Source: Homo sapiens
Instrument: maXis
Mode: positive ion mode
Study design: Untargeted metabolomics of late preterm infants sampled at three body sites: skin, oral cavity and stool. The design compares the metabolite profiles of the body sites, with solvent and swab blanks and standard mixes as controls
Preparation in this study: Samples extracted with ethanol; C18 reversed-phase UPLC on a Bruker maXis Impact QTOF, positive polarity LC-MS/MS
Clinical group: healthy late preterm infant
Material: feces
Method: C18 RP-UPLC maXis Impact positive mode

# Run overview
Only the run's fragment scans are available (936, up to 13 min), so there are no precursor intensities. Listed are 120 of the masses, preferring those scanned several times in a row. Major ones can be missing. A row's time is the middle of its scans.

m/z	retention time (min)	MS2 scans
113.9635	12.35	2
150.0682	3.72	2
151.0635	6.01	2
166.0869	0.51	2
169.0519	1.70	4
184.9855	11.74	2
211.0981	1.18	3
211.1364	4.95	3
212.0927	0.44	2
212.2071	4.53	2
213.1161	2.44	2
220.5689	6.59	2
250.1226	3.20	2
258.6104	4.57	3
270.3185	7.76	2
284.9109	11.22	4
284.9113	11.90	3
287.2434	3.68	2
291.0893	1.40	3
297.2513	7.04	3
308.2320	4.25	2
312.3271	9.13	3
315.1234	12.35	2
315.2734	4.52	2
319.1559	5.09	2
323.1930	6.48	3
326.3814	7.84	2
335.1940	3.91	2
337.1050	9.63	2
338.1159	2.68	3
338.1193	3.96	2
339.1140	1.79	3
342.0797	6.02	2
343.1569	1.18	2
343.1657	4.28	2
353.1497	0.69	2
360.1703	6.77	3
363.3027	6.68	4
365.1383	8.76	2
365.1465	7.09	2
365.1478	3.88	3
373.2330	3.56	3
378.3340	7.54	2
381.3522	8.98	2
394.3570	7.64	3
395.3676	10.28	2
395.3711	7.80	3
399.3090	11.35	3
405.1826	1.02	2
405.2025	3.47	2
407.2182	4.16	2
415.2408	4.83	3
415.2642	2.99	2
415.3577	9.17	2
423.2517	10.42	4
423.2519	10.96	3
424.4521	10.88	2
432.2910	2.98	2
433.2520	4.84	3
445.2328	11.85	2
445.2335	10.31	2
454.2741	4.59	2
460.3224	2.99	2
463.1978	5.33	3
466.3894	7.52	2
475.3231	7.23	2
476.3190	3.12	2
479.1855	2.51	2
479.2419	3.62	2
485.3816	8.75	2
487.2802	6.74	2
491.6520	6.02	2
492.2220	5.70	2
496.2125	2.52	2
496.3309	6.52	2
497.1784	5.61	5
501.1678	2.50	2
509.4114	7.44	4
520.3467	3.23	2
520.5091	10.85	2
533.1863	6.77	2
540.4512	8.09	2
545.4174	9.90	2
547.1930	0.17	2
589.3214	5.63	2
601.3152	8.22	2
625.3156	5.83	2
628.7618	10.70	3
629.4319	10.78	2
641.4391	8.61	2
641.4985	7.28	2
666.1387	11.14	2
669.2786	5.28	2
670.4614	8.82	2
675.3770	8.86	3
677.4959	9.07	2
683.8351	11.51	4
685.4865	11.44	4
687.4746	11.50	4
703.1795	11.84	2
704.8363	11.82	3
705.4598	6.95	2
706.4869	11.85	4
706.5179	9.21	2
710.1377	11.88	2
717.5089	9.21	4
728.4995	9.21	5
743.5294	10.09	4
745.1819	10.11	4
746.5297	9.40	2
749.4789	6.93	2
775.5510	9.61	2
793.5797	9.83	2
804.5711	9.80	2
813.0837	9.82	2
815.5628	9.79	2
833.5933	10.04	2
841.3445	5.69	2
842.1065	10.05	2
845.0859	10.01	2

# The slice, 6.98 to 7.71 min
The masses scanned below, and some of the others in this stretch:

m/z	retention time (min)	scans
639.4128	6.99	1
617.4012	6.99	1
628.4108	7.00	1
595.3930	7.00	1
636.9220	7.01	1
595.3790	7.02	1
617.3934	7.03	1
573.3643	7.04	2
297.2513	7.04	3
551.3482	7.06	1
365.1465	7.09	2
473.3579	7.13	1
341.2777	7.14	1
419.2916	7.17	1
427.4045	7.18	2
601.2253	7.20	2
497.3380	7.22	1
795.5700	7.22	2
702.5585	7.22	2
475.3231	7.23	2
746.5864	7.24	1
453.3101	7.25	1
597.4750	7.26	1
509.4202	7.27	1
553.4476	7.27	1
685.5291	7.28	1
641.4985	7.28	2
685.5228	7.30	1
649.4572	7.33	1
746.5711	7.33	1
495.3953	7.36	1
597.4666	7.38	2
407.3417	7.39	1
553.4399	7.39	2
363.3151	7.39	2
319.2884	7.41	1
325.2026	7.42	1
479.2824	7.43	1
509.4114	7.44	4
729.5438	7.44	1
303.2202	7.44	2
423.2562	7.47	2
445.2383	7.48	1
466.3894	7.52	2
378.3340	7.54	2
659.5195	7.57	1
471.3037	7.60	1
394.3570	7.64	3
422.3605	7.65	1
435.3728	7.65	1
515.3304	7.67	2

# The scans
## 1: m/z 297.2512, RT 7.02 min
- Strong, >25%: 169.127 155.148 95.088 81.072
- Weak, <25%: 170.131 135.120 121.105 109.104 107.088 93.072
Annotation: No annotation.

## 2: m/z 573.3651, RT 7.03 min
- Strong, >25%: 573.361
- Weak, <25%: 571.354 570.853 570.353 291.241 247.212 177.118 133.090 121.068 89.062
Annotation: Unassigned.

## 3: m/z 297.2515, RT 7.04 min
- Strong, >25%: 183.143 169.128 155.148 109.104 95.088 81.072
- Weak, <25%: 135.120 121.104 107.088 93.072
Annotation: Small ions: 93.072 C7H9+.

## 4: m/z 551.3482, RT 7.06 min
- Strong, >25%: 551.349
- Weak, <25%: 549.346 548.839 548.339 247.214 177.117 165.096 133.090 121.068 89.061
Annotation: Small ions: 89.061 C4H9O2+. Commonly read as 89.061 (polyethylene glycol unit), though other structures fit.

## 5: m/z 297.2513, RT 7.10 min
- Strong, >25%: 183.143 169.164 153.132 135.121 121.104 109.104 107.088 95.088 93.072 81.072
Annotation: Small ions: 81.072 C6H9+.

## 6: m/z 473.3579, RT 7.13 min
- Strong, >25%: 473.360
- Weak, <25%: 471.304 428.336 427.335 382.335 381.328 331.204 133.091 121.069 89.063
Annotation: Best ion formula, uncertain: C30H49O4+. A better scan would help confirm this.

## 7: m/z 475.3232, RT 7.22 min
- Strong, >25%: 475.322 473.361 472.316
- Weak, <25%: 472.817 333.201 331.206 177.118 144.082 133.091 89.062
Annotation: Best ion formula, uncertain: C27H43N2O5+. The call may need more than this one scan. Much of the strong signal is not assigned to this ion.

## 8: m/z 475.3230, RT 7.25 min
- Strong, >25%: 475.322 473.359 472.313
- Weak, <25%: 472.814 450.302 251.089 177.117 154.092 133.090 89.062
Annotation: Best ion formula, uncertain: C27H43N2O5+. The call may need more than this one scan. Much of the strong signal is not assigned to this ion.

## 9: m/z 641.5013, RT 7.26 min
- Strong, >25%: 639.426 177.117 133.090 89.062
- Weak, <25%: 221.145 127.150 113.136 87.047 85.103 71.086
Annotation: Small ions: 127.150 C9H19+, 85.103 C6H13+, 71.086 C5H11+.

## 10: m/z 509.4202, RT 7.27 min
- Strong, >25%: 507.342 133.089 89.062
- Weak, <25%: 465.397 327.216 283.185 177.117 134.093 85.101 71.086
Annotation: Small ions: 85.101 C6H13+, 71.086 C5H11+.

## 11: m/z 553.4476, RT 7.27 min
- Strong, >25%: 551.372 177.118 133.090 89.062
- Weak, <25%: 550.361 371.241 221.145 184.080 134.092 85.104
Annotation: Best ion formula, uncertain: C28H61N2O8+. Another ion of the same compound would help confirm this. Much of the strong signal is not assigned to this ion.

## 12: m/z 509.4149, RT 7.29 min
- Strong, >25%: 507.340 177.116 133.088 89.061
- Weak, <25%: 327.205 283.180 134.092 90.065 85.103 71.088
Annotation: Small ions: 89.061 C4H9O2+, 85.103 C6H13+, 71.088 C5H11+. Commonly read as 89.061 (polyethylene glycol unit), though other structures fit.

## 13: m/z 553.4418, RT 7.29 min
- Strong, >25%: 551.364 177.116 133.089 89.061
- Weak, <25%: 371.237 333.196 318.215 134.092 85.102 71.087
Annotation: Best ion formula, uncertain: C28H61N2O8+. Another ion of the same compound would help confirm this.
Peaks: 71.087: C5H11+ | 85.102: C6H13+ | 371.237: C15H35N2O8+

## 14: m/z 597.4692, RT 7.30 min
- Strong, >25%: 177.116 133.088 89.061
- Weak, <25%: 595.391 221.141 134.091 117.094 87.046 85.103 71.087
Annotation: Small ions: 89.061 C4H9O2+, 87.046 C4H7O2+, 85.103 C6H13+, 71.087 C5H11+. Commonly read as 89.061 (polyethylene glycol unit), though other structures fit.

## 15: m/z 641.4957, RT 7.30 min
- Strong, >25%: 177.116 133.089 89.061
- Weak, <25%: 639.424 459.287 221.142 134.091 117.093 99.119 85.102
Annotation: Small ions: 99.119 C7H15+, 89.061 C4H9O2+, 85.102 C6H13+. Commonly read as 89.061 (polyethylene glycol unit), though other structures fit.

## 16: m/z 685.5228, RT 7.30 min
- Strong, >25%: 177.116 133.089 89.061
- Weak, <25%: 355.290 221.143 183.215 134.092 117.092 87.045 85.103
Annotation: Small ions: 89.061 C4H9O2+, 87.045 C4H7O2+. Commonly read as 89.061 (polyethylene glycol unit), though other structures fit.

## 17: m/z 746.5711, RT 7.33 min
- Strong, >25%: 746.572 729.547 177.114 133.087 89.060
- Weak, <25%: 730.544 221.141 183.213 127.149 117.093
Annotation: C37H80NO13+; most likely C37H76O13 as [M+NH4]+. No structure assigned. A better scan would help confirm this.
Chance of each structure for C37H76O13 [M+NH4]+: CCCCCCCCCCCCCOCCOCCOCCOCCOCCOCCOCCOCCOCCOCCOCCOCCO: 0.32 | not listed: 0.68
Peaks: 89.060: C4H9O2+ | 117.093: C6H13O2+ | 127.149: C9H19+ | 133.087: C6H13O3+ | 177.114: C8H17O4+ | 183.213: C13H27+ | 746.572: C37H80NO13+ (precursor)

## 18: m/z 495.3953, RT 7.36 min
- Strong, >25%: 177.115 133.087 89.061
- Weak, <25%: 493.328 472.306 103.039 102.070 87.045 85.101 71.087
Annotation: Best ion formula, uncertain: C26H55O8+. Another ion of the same compound would help confirm this.
Peaks: 71.087: C5H11+ | 85.101: C6H13+ | 87.045: C4H7O2+ | 89.061: C4H9O2+ | 103.039: C4H7O3+ | 133.087: C6H13O3+

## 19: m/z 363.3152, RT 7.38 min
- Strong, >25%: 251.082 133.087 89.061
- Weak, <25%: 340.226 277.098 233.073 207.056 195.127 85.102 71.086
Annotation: Small ions: 89.061 C4H9O2+, 85.102 C6H13+, 71.086 C5H11+. Commonly read as 89.061 (polyethylene glycol unit), though other structures fit.

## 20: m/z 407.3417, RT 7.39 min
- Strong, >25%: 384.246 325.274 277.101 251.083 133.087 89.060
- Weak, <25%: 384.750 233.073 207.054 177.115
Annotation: Small ions: 89.060 C4H9O2+. Commonly read as 89.060 (polyethylene glycol unit), though other structures fit.

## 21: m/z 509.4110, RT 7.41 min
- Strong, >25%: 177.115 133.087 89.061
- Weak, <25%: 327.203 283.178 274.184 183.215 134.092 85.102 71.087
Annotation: C27H57O8+; most likely C27H56O8 as [M+H]+. No structure assigned. A better scan would help confirm this.
Chance of each structure for C27H56O8 [M+H]+: CCCCCCCCCCCCCOCCOCCOCCOCCOCCOCCOCCO: 0.09 | CC(C)CCCCCCCCCCOCCOCCOCCOCCOCCOCCOCCO: 0.07 | not listed: 0.84
Peaks: 71.087: C5H11+ | 85.102: C6H13+ | 283.178: C12H27O7+ | 327.203: C14H31O8+

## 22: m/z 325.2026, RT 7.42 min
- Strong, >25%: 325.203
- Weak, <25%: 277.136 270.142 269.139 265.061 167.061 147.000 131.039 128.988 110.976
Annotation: Losses from the precursor: C4H8 to 269.139.

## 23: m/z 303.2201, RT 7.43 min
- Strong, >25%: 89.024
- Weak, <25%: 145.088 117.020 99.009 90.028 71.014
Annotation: C16H31O5+; most likely C16H30O5 as [M+H]+. No structure assigned. A better scan would help confirm this.
Chance of each structure for C16H30O5 [M+H]+: dibutyl 2-butoxybutanedioate, CCCCOC(=O)CC(OCCCC)C(=O)OCCCC: 0.42 | bis(2-methylpropyl) 2-(2-methylpropoxy)butanedioate, CC(C)COC(=O)CC(OCC(C)C)C(=O)OCC(C)C: 0.07 | not listed: 0.51
Peaks: 71.014: C3H3O2+ | 89.024: C3H5O3+ | 99.009: C4H3O3+ | 145.088: C7H13O3+

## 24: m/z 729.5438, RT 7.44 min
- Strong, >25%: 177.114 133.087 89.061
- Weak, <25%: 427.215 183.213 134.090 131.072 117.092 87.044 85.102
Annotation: Best ion formula, uncertain: C37H77O13+. Another ion of the same compound would help confirm this.
Peaks: 85.102: C6H13+ | 87.044: C4H7O2+ | 89.061: C4H9O2+ | 117.092: C6H13O2+ | 131.072: C6H11O3+ | 133.087: C6H13O3+ | 177.114: C8H17O4+ | 183.213: C13H27+

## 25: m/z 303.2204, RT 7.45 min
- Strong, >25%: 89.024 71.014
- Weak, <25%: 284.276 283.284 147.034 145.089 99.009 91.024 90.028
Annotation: C16H31O5+; most likely C16H30O5 as [M+H]+. No structure assigned. A better scan would help confirm this.
Chance of each structure for C16H30O5 [M+H]+: dibutyl 2-butoxybutanedioate, CCCCOC(=O)CC(OCCCC)C(=O)OCCCC: 0.42 | bis(2-methylpropyl) 2-(2-methylpropoxy)butanedioate, CC(C)COC(=O)CC(OCC(C)C)C(=O)OCC(C)C: 0.07 | not listed: 0.51
Peaks: 71.014: C3H3O2+ | 89.024: C3H5O3+ | 99.009: C4H3O3+

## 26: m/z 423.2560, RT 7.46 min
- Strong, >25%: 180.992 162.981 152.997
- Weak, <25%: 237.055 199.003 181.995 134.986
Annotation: The ion is C20H40O7P+. A better scan would help confirm this. Much of the strong signal is not assigned to this ion.

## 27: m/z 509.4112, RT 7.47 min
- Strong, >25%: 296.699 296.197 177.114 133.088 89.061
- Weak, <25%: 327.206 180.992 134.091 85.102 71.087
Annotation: C27H57O8+; most likely C27H56O8 as [M+H]+. No structure assigned. A better scan would help confirm this.
Chance of each structure for C27H56O8 [M+H]+: CCCCCCCCCCCCCOCCOCCOCCOCCOCCOCCOCCO: 0.09 | CC(C)CCCCCCCCCCOCCOCCOCCOCCOCCOCCOCCO: 0.07 | not listed: 0.84
Peaks: 71.087: C5H11+ | 85.102: C6H13+

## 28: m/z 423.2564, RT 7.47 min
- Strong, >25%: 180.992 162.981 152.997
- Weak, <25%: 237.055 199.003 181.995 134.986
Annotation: Tentatively dibutyl 2-dibutoxyphosphorylbutanedioate, CCCCOC(=O)CC(C(=O)OCCCC)P(=O)(OCCCC)OCCCC (C20H39O7P, [M+H]+). A better scan would help confirm this.
Chance of each structure for C20H39O7P [M+H]+: dibutyl 2-dibutoxyphosphorylbutanedioate, CCCCOC(=O)CC(C(=O)OCCCC)P(=O)(OCCCC)OCCCC: 0.50 | not listed: 0.50
Peaks: 134.986: C3H4O4P+ | 152.997: C3H6O5P+ | 180.992: C4H6O6P+

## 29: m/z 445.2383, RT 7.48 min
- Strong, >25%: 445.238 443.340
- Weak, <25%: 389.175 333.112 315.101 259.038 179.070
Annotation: Elutes with scan 28, and together they fit one molecule, C20H39O7P, as [M+H]+ there and [M+Na]+ here. That would make the ion C20H39NaO7P+.

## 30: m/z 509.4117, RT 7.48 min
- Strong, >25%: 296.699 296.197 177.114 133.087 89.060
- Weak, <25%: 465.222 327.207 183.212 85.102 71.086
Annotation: C27H57O8+; most likely C27H56O8 as [M+H]+. No structure assigned. A better scan would help confirm this.
Chance of each structure for C27H56O8 [M+H]+: CCCCCCCCCCCCCOCCOCCOCCOCCOCCOCCOCCO: 0.09 | CC(C)CCCCCCCCCCOCCOCCOCCOCCOCCOCCOCCO: 0.07 | not listed: 0.84
Peaks: 71.086: C5H11+ | 85.102: C6H13+ | 183.212: C13H27+

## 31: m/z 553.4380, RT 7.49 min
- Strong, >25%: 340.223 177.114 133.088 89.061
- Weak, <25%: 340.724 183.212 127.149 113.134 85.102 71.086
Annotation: Best ion formula, uncertain: C29H61O9+. A better scan would help confirm this.
Chance of each structure for C29H60O9 [M+H]+: CCCCCCCCCCCCCOCCOCCOCCOCCOCCOCCOCCOCCO: 0.15 | not listed: 0.85
Peaks: 71.086: C5H11+ | 85.102: C6H13+ | 89.061: C4H9O2+ | 113.134: C8H17+ | 127.149: C9H19+ | 133.088: C6H13O3+ | 177.114: C8H17O4+ | 183.212: C13H27+

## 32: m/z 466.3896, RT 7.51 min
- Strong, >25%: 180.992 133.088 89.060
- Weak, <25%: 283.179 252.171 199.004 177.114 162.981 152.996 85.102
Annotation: Small ions: 89.060 C4H9O2+, 85.102 C6H13+. Commonly read as 89.060 (polyethylene glycol unit), though other structures fit.

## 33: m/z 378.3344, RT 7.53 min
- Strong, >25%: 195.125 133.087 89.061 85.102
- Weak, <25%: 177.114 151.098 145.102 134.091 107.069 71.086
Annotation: Small ions: 107.069 C4H11O3+, 89.061 C4H9O2+, 85.102 C6H13+, 71.086 C5H11+. Commonly read as 89.061 (polyethylene glycol unit), though other structures fit.

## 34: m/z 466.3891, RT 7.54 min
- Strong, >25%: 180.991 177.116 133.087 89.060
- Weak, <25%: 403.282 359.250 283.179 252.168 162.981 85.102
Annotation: Small ions: 89.060 C4H9O2+, 85.102 C6H13+. Commonly read as 89.060 (polyethylene glycol unit), though other structures fit.

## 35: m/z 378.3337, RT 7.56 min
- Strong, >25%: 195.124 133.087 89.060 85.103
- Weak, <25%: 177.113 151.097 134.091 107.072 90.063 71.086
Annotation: Small ions: 89.060 C4H9O2+, 85.103 C6H13+, 71.086 C5H11+. Commonly read as 89.060 (polyethylene glycol unit), though other structures fit.

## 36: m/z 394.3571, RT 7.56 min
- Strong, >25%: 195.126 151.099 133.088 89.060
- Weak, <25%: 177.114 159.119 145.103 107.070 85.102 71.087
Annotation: Tentatively 2-[2-[2-(2-tridecoxyethoxy)ethoxy]ethoxy]ethanol, CCCCCCCCCCCCCOCCOCCOCCOCCO or a related isomer (C21H44O5, [M+NH4]+). A better scan would help confirm this.
Peaks: 71.087: C5H11+ | 85.102: C6H13+ | 107.070: C4H11O3+ | 159.119: C12H15+

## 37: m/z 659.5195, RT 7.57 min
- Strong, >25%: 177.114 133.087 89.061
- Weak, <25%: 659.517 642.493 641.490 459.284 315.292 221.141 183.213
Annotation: Small ions: 89.061 C4H9O2+. Commonly read as 89.061 (polyethylene glycol unit), though other structures fit.

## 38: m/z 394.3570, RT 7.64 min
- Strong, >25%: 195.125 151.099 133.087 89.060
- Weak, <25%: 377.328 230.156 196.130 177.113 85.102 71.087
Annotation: C21H48NO5+; most likely C21H44O5 as [M+NH4]+. No structure assigned. A better scan would help confirm this.
Chance of each structure for C21H44O5 [M+NH4]+: 2-[2-[2-(2-tridecoxyethoxy)ethoxy]ethoxy]ethanol, CCCCCCCCCCCCCOCCOCCOCCOCCO: 0.12 | 2-[2-[2-(2-tridecan-7-yloxyethoxy)ethoxy]ethoxy]ethanol, CCCCCCC(CCCCCC)OCCOCCOCCOCCO: 0.06 | CCCCCCCCCCCC(C)OCCOCCOCCOCCO (in silico): 0.04 | not listed: 0.78
Peaks: 71.087: C5H11+ | 85.102: C6H13+ | 377.328: C21H45O5+ (NH3 lost)

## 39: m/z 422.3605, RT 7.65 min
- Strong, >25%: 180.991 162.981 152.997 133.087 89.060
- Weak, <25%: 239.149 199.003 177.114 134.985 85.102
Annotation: Small ions: 89.060 C4H9O2+, 85.102 C6H13+. Commonly read as 89.060 (polyethylene glycol unit), though other structures fit.

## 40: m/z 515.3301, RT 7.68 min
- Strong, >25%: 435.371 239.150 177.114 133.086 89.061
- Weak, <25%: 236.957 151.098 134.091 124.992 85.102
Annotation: Tentatively CCCCCCCCCCCCCCOCCOCCOCCOCCOCCOS(=O)(=O)O or a related isomer (C24H50O9S, [M+H]+).
Peaks: 85.102: C6H13+ | 89.061: C4H9O2+ | 124.992: C2H5O4S+ | 133.086: C6H13O3+ | 151.098: C6H15O4+ | 177.114: C8H17O4+ | 239.150: C10H23O6+ | 435.371: C24H51O6+ (SO3 lost)

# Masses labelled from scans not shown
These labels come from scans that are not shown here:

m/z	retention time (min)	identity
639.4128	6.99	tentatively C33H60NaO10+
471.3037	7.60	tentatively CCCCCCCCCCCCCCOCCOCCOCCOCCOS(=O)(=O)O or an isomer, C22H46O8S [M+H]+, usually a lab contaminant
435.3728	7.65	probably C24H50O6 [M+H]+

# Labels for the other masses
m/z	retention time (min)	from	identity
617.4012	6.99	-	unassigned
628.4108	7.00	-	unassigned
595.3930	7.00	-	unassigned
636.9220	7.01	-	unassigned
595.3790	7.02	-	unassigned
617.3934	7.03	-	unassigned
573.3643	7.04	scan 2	unassigned
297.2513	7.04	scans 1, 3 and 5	unassigned
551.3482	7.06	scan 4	unassigned
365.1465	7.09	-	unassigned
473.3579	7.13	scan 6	tentatively C30H49O4+
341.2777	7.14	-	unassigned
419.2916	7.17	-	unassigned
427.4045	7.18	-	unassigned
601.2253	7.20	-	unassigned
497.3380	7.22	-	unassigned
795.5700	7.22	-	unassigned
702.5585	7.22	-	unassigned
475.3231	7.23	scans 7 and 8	tentatively C27H43N2O5+ (the spectrum may be mixed)
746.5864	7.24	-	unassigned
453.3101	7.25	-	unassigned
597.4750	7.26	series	likely a PEG-type polymer or detergent, in a series with steps of C2H4O
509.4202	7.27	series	likely a PEG-type polymer or detergent, in a series with steps of C2H4O
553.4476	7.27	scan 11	tentatively C28H61N2O8+ (the spectrum may be mixed)
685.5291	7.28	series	likely a PEG-type polymer or detergent, in a series with steps of C2H4O
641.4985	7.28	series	likely a PEG-type polymer or detergent, in a series with steps of C2H4O
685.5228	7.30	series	likely a PEG-type polymer or detergent, in a series with steps of C2H4O
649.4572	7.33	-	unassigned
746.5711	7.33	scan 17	probably C37H76O13 [M+NH4]+
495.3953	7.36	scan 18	tentatively C26H55O8+
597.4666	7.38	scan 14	unassigned
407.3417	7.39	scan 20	unassigned
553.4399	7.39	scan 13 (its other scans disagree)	tentatively C28H61N2O8+
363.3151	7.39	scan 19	unassigned
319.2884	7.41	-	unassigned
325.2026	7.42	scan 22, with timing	probably [M+Na]+ of the molecule that gives 303.2202 (C16H30O5)
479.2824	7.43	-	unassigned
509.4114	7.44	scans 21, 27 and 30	probably C27H56O8 [M+H]+
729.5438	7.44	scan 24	tentatively C37H77O13+, in a PEG-type series, so probably a contaminant
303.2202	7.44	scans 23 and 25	probably C16H30O5 [M+H]+
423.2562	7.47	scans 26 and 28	tentatively dibutyl 2-dibutoxyphosphorylbutanedioate, C20H39O7P [M+H]+, usually a lab contaminant
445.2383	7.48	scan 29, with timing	probably [M+Na]+ of the molecule that gives 423.2562 (tentatively dibutyl 2-dibutoxyphosphorylbutanedioate), usually a lab contaminant
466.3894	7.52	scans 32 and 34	unassigned
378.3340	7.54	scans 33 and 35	unassigned
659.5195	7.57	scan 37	unassigned
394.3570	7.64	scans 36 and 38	tentatively 2-[2-[2-(2-tridecoxyethoxy)ethoxy]ethoxy]ethanol or an isomer, C21H44O5 [M+NH4]+, usually a lab contaminant
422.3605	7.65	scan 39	unassigned
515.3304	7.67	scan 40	tentatively CCCCCCCCCCCCCCOCCOCCOCCOCCOCCOS(=O)(=O)O or an isomer, C24H50O9S [M+H]+, usually a lab contaminant

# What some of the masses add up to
- At 7.44 min, 2 masses probably come from one molecule, C16H30O5: 303.2202 [M+H]+ and 325.2026 [M+Na]+.
- At 7.47 min, 2 masses probably come from one molecule, tentatively dibutyl 2-dibutoxyphosphorylbutanedioate (C20H39O7P), usually a lab contaminant: 423.2562 [M+H]+ and 445.2383 [M+Na]+.